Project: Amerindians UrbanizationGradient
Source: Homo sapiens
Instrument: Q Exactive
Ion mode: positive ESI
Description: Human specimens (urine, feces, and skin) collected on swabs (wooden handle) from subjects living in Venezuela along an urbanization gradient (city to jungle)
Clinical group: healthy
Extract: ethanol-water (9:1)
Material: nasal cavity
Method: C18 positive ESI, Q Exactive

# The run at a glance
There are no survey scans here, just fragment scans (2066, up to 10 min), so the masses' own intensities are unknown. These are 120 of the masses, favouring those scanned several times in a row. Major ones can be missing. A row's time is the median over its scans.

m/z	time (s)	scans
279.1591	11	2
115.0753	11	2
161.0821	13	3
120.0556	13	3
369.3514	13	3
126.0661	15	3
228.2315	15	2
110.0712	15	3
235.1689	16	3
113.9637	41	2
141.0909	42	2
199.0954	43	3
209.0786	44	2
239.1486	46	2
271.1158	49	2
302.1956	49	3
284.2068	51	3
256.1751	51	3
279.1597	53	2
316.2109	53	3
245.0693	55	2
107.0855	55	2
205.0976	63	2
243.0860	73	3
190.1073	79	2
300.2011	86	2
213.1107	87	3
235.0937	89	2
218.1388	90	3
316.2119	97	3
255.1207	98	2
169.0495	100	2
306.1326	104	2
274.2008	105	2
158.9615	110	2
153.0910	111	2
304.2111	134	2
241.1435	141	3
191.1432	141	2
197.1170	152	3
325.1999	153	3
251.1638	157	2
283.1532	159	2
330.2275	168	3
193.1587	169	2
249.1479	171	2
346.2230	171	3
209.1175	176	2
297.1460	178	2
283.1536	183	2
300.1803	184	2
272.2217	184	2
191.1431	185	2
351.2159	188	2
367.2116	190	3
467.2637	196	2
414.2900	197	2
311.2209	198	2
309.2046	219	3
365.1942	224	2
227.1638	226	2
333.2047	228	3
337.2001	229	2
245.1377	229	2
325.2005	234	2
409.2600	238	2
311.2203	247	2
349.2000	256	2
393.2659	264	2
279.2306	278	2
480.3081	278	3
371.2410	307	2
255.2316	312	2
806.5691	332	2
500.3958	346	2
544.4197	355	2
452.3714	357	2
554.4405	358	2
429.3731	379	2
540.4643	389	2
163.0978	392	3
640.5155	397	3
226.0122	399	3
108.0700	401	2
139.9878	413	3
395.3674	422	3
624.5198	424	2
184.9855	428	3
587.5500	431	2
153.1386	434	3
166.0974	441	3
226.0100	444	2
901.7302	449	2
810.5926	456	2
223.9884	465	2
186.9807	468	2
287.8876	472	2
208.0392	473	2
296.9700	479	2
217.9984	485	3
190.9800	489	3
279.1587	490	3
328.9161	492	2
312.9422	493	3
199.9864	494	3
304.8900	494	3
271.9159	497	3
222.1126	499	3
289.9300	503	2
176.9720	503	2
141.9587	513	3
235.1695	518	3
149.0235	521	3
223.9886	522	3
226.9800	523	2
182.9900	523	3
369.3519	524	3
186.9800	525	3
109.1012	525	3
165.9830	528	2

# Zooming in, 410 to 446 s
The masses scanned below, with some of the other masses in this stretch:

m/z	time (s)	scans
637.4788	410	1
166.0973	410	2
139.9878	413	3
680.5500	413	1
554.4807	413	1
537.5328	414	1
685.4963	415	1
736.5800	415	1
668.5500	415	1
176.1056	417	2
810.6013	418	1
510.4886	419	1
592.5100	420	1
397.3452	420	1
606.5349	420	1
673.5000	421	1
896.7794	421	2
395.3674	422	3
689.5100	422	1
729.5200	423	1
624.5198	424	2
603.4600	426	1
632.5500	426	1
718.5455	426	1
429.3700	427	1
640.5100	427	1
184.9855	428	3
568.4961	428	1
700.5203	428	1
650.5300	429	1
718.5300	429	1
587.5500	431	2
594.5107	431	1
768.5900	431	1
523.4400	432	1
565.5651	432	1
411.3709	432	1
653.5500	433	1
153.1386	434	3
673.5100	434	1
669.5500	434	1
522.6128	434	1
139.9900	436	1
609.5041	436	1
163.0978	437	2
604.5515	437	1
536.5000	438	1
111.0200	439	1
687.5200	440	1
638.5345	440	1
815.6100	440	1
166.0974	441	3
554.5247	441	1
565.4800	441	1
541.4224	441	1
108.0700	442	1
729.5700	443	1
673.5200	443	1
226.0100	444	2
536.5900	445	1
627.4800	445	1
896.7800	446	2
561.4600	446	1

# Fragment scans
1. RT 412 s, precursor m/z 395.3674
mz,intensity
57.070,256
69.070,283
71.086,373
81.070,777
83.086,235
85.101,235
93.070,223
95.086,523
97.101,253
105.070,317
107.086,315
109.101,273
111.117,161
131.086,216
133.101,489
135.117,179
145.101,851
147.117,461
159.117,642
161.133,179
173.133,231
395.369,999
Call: C29H47+; most likely C29H50O2 as [M+H-2H2O]+. No structure assigned. Class: Steroids and steroid derivatives.
Annotated peaks: 395.369 = C29H47+ (precursor); 173.133 = C13H17+; 161.133 = C12H17+; 159.117 = C12H15+; 147.117 = C11H15+; 145.101 = C11H13+; 135.117 = C10H15+; 131.086 = C10H11+; 111.117 = C8H15+; 109.101 = C8H13+; 107.086 = C8H11+; 105.070 = C8H9+; 97.101 = C7H13+; 95.086 = C7H11+; 93.070 = C7H9+; 85.101 = C6H13+; 83.086 = C6H11+; 81.070 = C6H9+; 71.086 = C5H11+; 69.070 = C5H9+; 57.070 = C4H9+

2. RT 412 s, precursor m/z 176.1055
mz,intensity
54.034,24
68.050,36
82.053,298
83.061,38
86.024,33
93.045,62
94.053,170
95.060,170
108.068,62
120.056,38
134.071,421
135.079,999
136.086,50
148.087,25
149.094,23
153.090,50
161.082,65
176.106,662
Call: Tentative composition C9H15NNaO+. Another ion of the same compound would help confirm this.
Annotated peaks: 176.106 = C9H15NNaO+ (precursor); 135.079 = C7H12NaO+ (loss of C2H3N)

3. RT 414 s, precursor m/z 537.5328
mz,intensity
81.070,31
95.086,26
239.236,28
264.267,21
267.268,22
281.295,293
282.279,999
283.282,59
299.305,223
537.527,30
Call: Likely N-[2-(hexadecanoylamino)ethyl]hexadecanamide, CCCCCCCCCCCCCCCC(=O)NCCNC(=O)CCCCCCCCCCCCCCC or a close isomer (C34H68N2O2, [M+H]+). Class: Fatty Acyls.
Annotated peaks: 299.305 = C18H39N2O+; 282.279 = C18H36NO+; 281.295 = C18H37N2+

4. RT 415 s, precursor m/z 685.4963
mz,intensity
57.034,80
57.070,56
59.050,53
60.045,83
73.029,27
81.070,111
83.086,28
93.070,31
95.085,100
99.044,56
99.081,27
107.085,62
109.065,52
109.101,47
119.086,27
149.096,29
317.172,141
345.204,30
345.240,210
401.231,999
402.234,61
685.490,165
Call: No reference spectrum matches. Formula: undetermined. Low-mass fragments fit 107.085 C8H11+, 95.085 C7H11+, 81.070 C6H9+, 60.045 C2H6NO+, 59.050 C3H7O+, 57.070 C4H9+, 57.034 C3H5O+.

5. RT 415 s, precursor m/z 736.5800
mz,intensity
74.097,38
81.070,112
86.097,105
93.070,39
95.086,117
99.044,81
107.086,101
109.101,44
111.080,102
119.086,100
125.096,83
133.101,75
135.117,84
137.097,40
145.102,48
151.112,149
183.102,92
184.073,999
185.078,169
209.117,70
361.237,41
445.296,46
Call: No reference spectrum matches. Formula: undetermined. Low-mass fragments fit 135.117 C10H15+, 119.086 C9H11+, 107.086 C8H11+, 95.086 C7H11+, 86.097 C5H12N+, 81.070 C6H9+.

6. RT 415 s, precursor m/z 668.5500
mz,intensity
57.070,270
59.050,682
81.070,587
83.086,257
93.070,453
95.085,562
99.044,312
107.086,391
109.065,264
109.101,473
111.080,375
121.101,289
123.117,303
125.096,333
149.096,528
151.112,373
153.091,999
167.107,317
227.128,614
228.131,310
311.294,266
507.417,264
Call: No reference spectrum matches. Ranked ion formulas (unconfirmed): C39H74NO7+ 0.18. Low-mass fragments fit 123.117 C9H15+, 109.101 C8H13+, 107.086 C8H11+, 95.085 C7H11+, 93.070 C7H9+, 83.086 C6H11+, 81.070 C6H9+, 59.050 C3H7O+, 57.070 C4H9+.

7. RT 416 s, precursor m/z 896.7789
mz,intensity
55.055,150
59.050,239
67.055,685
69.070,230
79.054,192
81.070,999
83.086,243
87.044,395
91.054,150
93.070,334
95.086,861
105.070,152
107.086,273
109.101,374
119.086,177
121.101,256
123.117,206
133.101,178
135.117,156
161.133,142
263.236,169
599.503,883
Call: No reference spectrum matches. Formula: undetermined. Low-mass fragments fit 161.133 C12H17+, 135.117 C10H15+, 123.117 C9H15+, 119.086 C9H11+, 109.101 C8H13+, 107.086 C8H11+, 105.070 C8H9+, 95.086 C7H11+, 93.070 C7H9+, 91.054 C7H7+, 87.044 C4H7O2+, 83.086 C6H11+, 81.070 C6H9+, 79.054 C6H7+, 69.070 C5H9+, 67.055 C5H7+, 59.050 C3H7O+, 55.055 C4H7+.

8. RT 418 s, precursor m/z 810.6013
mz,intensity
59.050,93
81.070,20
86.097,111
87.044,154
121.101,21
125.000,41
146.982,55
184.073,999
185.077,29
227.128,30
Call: C46H85NO8P+; most likely C46H84NO8P as [M+H]+. No structure assigned.
Annotated peaks: 184.073 = C5H15NO4P+; 125.000 = C2H6O4P+; 87.044 = C4H7O2+; 86.097 = C5H12N+; 59.050 = C3H7O+

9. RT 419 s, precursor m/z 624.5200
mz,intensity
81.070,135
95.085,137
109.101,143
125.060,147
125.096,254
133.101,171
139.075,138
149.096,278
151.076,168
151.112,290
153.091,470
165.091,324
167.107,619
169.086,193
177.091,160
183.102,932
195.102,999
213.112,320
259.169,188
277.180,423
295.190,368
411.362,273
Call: Tentative composition C37H70NO6+.
Annotated peaks: 295.190 = C17H27O4+; 277.180 = C17H25O3+; 259.169 = C17H23O2+; 213.112 = C11H17O4+; 195.102 = C11H15O3+; 183.102 = C10H15O3+; 177.091 = C11H13O2+; 169.086 = C9H13O3+; 167.107 = C10H15O2+; 165.091 = C10H13O2+; 153.091 = C9H13O2+; 151.112 = C10H15O+; 151.076 = C9H11O2+; 149.096 = C10H13O+; 139.075 = C8H11O2+; 125.060 = C7H9O2+; 109.101 = C8H13+; 95.085 = C7H11+; 81.070 = C6H9+

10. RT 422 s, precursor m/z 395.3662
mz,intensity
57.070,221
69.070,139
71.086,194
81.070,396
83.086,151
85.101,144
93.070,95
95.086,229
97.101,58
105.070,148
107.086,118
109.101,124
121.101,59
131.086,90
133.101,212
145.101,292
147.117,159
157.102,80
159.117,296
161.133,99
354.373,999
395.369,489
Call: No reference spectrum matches. Formula: undetermined. Low-mass fragments fit 161.133 C12H17+, 159.117 C12H15+, 157.102 C12H13+, 147.117 C11H15+, 145.101 C11H13+, 131.086 C10H11+, 109.101 C8H13+, 107.086 C8H11+, 105.070 C8H9+, 97.101 C7H13+, 95.086 C7H11+, 93.070 C7H9+, 85.101 C6H13+, 83.086 C6H11+, 81.070 C6H9+, 71.086 C5H11+, 69.070 C5H9+, 57.070 C4H9+.

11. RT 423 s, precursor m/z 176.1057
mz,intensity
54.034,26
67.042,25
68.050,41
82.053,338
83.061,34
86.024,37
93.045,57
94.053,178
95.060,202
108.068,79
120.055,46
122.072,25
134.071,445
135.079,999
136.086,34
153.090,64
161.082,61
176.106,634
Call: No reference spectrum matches. Formula: undetermined.

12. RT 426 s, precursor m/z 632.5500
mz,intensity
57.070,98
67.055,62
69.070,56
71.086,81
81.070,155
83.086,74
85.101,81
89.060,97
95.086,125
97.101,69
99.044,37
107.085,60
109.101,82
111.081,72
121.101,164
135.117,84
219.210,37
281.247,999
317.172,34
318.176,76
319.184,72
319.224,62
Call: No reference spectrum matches. Formula: undetermined. Low-mass fragments fit 135.117 C10H15+, 109.101 C8H13+, 107.085 C8H11+, 97.101 C7H13+, 95.086 C7H11+, 89.060 C4H9O2+, 85.101 C6H13+, 83.086 C6H11+, 81.070 C6H9+, 71.086 C5H11+, 69.070 C5H9+, 67.055 C5H7+, 57.070 C4H9+.

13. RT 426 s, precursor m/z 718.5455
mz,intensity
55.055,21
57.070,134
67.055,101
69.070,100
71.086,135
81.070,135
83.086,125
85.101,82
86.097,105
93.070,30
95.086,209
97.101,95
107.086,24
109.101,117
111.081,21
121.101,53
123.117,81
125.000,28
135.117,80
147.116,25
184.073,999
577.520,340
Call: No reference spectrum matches. Formula: undetermined. Low-mass fragments fit 135.117 C10H15+, 123.117 C9H15+, 109.101 C8H13+, 97.101 C7H13+, 95.086 C7H11+, 86.097 C5H12N+, 85.101 C6H13+, 83.086 C6H11+, 81.070 C6H9+, 71.086 C5H11+, 69.070 C5H9+, 67.055 C5H7+, 57.070 C4H9+.

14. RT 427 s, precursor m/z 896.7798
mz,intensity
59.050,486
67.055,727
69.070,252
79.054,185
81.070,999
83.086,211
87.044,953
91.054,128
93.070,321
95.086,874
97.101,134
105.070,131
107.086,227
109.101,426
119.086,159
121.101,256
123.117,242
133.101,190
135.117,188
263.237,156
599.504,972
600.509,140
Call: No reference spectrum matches. Formula: undetermined. Low-mass fragments fit 135.117 C10H15+, 123.117 C9H15+, 119.086 C9H11+, 109.101 C8H13+, 107.086 C8H11+, 105.070 C8H9+, 97.101 C7H13+, 95.086 C7H11+, 93.070 C7H9+, 91.054 C7H7+, 87.044 C4H7O2+, 83.086 C6H11+, 81.070 C6H9+, 79.054 C6H7+, 69.070 C5H9+, 67.055 C5H7+, 59.050 C3H7O+.

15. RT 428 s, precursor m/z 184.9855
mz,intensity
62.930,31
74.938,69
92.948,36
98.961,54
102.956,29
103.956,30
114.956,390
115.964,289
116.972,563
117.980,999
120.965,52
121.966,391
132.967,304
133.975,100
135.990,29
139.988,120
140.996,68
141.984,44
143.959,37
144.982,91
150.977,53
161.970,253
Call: Likely inorganic or metal-containing ion.

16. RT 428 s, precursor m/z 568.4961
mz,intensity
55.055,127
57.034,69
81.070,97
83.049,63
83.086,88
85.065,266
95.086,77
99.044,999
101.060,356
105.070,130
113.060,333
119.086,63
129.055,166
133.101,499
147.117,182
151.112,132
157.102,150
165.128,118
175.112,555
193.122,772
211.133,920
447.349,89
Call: Tentative composition C34H66NO5+. A better scan would help confirm this.
Annotated peaks: 211.133 = C12H19O3+; 193.122 = C12H17O2+; 175.112 = C12H15O+; 165.128 = C11H17O+; 157.102 = C12H13+; 151.112 = C10H15O+; 147.117 = C11H15+; 129.055 = C6H9O3+; 119.086 = C9H11+; 113.060 = C6H9O2+; 105.070 = C8H9+; 101.060 = C5H9O2+; 99.044 = C5H7O2+; 95.086 = C7H11+; 85.065 = C5H9O+; 83.086 = C6H11+; 83.049 = C5H7O+; 81.070 = C6H9+; 57.034 = C3H5O+; 55.055 = C4H7+

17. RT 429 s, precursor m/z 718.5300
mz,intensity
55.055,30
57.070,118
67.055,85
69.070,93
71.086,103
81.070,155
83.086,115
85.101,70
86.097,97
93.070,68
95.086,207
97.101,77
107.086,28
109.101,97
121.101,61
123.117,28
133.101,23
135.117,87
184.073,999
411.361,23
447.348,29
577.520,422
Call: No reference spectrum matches. Formula: undetermined. Low-mass fragments fit 135.117 C10H15+, 109.101 C8H13+, 97.101 C7H13+, 95.086 C7H11+, 93.070 C7H9+, 86.097 C5H12N+, 85.101 C6H13+, 83.086 C6H11+, 81.070 C6H9+, 71.086 C5H11+, 69.070 C5H9+, 67.055 C5H7+, 57.070 C4H9+.

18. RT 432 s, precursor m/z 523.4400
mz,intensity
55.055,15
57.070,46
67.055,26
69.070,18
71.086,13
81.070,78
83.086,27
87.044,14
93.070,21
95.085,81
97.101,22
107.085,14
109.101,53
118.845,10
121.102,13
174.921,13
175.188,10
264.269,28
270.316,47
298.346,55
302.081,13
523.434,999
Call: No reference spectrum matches. Formula: undetermined. Low-mass fragments fit 109.101 C8H13+, 107.085 C8H11+, 97.101 C7H13+, 95.085 C7H11+, 93.070 C7H9+, 87.044 C4H7O2+, 83.086 C6H11+, 81.070 C6H9+, 71.086 C5H11+, 69.070 C5H9+, 67.055 C5H7+, 57.070 C4H9+, 55.055 C4H7+.

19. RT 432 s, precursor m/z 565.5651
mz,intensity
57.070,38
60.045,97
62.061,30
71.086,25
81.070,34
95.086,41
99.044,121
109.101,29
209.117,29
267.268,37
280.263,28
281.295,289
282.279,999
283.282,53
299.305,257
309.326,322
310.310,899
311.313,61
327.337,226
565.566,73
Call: Likely N-[2-(hexadecanoylamino)ethyl]octadecanamide, CCCCCCCCCCCCCCCCCC(=O)NCCNC(=O)CCCCCCCCCCCCCCC or a close isomer (C36H72N2O2, [M+H]+). Class: Fatty Acyls.
Annotated peaks: 565.566 = C36H73N2O2+ (precursor); 327.337 = C20H43N2O+; 310.310 = C20H40NO+; 309.326 = C20H41N2+; 299.305 = C18H39N2O+; 282.279 = C18H36NO+; 281.295 = C18H37N2+; 99.044 = C5H7O2+; 95.086 = C7H11+; 60.045 = C2H6NO+

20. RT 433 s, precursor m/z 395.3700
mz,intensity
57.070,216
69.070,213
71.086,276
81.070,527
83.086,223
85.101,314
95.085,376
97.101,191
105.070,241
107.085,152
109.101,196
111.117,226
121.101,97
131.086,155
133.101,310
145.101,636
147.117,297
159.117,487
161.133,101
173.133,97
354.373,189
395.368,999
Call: C29H47+; most likely C29H50O2 as [M+H-2H2O]+. No structure assigned. Class: Steroids and steroid derivatives.
Annotated peaks: 395.368 = C29H47+ (precursor); 173.133 = C13H17+; 161.133 = C12H17+; 159.117 = C12H15+; 147.117 = C11H15+; 145.101 = C11H13+; 131.086 = C10H11+; 111.117 = C8H15+; 109.101 = C8H13+; 107.085 = C8H11+; 105.070 = C8H9+; 97.101 = C7H13+; 95.085 = C7H11+; 85.101 = C6H13+; 83.086 = C6H11+; 81.070 = C6H9+; 71.086 = C5H11+; 69.070 = C5H9+; 57.070 = C4H9+

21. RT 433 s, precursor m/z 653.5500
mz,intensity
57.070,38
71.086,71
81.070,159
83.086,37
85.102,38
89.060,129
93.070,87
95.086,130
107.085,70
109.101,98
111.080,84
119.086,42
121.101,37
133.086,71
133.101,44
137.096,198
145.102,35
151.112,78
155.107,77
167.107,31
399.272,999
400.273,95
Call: Tentative composition C43H73O4+.

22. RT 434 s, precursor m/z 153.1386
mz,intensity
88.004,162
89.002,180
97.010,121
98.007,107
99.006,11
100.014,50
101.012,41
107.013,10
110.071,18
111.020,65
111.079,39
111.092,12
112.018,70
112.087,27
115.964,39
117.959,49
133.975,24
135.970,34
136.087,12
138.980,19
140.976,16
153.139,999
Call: Tentative composition C9H17N2+. Another ion of the same compound would help confirm this.

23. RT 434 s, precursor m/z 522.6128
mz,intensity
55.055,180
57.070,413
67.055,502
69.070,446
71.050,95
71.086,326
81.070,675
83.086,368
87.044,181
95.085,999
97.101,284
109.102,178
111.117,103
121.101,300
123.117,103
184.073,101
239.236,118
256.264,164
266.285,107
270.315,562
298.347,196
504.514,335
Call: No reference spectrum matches. Formula: undetermined. Low-mass fragments fit 123.117 C9H15+, 111.117 C8H15+, 109.102 C8H13+, 97.101 C7H13+, 95.085 C7H11+, 87.044 C4H7O2+, 83.086 C6H11+, 81.070 C6H9+, 71.086 C5H11+, 69.070 C5H9+, 67.055 C5H7+, 57.070 C4H9+, 55.055 C4H7+.

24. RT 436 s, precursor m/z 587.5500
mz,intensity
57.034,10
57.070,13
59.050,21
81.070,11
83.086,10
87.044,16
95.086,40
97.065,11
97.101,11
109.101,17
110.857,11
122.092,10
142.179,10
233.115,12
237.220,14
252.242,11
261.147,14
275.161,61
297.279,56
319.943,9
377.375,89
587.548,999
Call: Comes out with scan 19, and the two masses fit one molecule, C36H72N2O2, as [M+H]+ there and [M+Na]+ here. So this ion is probably C36H72N2NaO2+.
Annotated peaks: 587.548 = C36H72N2NaO2+ (precursor); 377.375 = C24H50NaO+; 297.279 = C19H37O2+; 109.101 = C8H13+; 97.101 = C7H13+; 97.065 = C6H9O+; 95.086 = C7H11+; 87.044 = C4H7O2+; 83.086 = C6H11+; 81.070 = C6H9+; 59.050 = C3H7O+; 57.070 = C4H9+; 57.034 = C3H5O+

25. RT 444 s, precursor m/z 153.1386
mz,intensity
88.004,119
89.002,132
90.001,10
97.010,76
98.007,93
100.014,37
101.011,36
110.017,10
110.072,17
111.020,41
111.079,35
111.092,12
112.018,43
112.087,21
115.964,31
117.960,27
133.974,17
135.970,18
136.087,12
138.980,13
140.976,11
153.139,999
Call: Tentative composition C9H17N2+. A better scan would help confirm this.

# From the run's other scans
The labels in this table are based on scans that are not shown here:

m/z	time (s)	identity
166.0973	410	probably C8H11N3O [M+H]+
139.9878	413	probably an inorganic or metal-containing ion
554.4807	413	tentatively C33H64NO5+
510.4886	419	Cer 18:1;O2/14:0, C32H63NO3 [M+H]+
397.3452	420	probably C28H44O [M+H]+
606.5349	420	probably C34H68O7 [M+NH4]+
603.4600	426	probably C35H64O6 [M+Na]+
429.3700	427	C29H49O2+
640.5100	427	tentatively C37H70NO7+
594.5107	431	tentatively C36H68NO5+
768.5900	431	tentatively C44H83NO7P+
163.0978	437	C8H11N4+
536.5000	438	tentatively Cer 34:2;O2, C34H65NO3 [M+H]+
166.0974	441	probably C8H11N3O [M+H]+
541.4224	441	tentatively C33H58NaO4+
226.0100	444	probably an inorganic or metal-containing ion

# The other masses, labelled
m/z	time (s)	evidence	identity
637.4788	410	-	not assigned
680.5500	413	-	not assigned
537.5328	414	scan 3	likely N-[2-(hexadecanoylamino)ethyl]hexadecanamide or an isomer, C34H68N2O2 [M+H]+, usually a lab contaminant
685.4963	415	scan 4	not assigned
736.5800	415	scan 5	not assigned
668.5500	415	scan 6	not assigned
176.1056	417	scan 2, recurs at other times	tentatively C9H15NNaO+ (perhaps background, or a peak's tail)
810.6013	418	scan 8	probably C46H84NO8P [M+H]+
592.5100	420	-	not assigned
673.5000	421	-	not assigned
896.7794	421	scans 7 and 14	not assigned
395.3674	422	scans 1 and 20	probably C29H50O2 [M+H-2H2O]+
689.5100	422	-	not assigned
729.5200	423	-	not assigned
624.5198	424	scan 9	tentatively C37H70NO6+
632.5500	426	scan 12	not assigned
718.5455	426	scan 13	not assigned
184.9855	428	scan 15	probably an inorganic or metal-containing ion
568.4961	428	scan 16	tentatively C34H66NO5+
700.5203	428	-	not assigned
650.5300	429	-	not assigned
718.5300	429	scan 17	not assigned
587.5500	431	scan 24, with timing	probably [M+Na]+ of the molecule that gives 565.5651 (likely N-[2-(hexadecanoylamino)ethyl]octadecanamide or an isomer), usually a lab contaminant
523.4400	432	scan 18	not assigned
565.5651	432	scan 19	likely N-[2-(hexadecanoylamino)ethyl]octadecanamide or an isomer, C36H72N2O2 [M+H]+, usually a lab contaminant
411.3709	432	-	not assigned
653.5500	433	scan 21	tentatively C43H73O4+
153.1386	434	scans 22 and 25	tentatively C9H17N2+
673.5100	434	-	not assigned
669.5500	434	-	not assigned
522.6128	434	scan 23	not assigned
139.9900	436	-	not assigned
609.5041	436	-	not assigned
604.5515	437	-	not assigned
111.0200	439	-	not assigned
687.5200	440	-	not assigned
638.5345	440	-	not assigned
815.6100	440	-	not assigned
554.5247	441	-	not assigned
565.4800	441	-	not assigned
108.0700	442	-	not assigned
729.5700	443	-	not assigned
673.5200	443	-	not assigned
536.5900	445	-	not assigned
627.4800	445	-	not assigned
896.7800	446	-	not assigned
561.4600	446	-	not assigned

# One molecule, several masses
- At 432 s, 2 masses probably come from one molecule, likely N-[2-(hexadecanoylamino)ethyl]octadecanamide or an isomer (C36H72N2O2), usually a lab contaminant: 565.5651 [M+H]+ and 587.5500 [M+Na]+.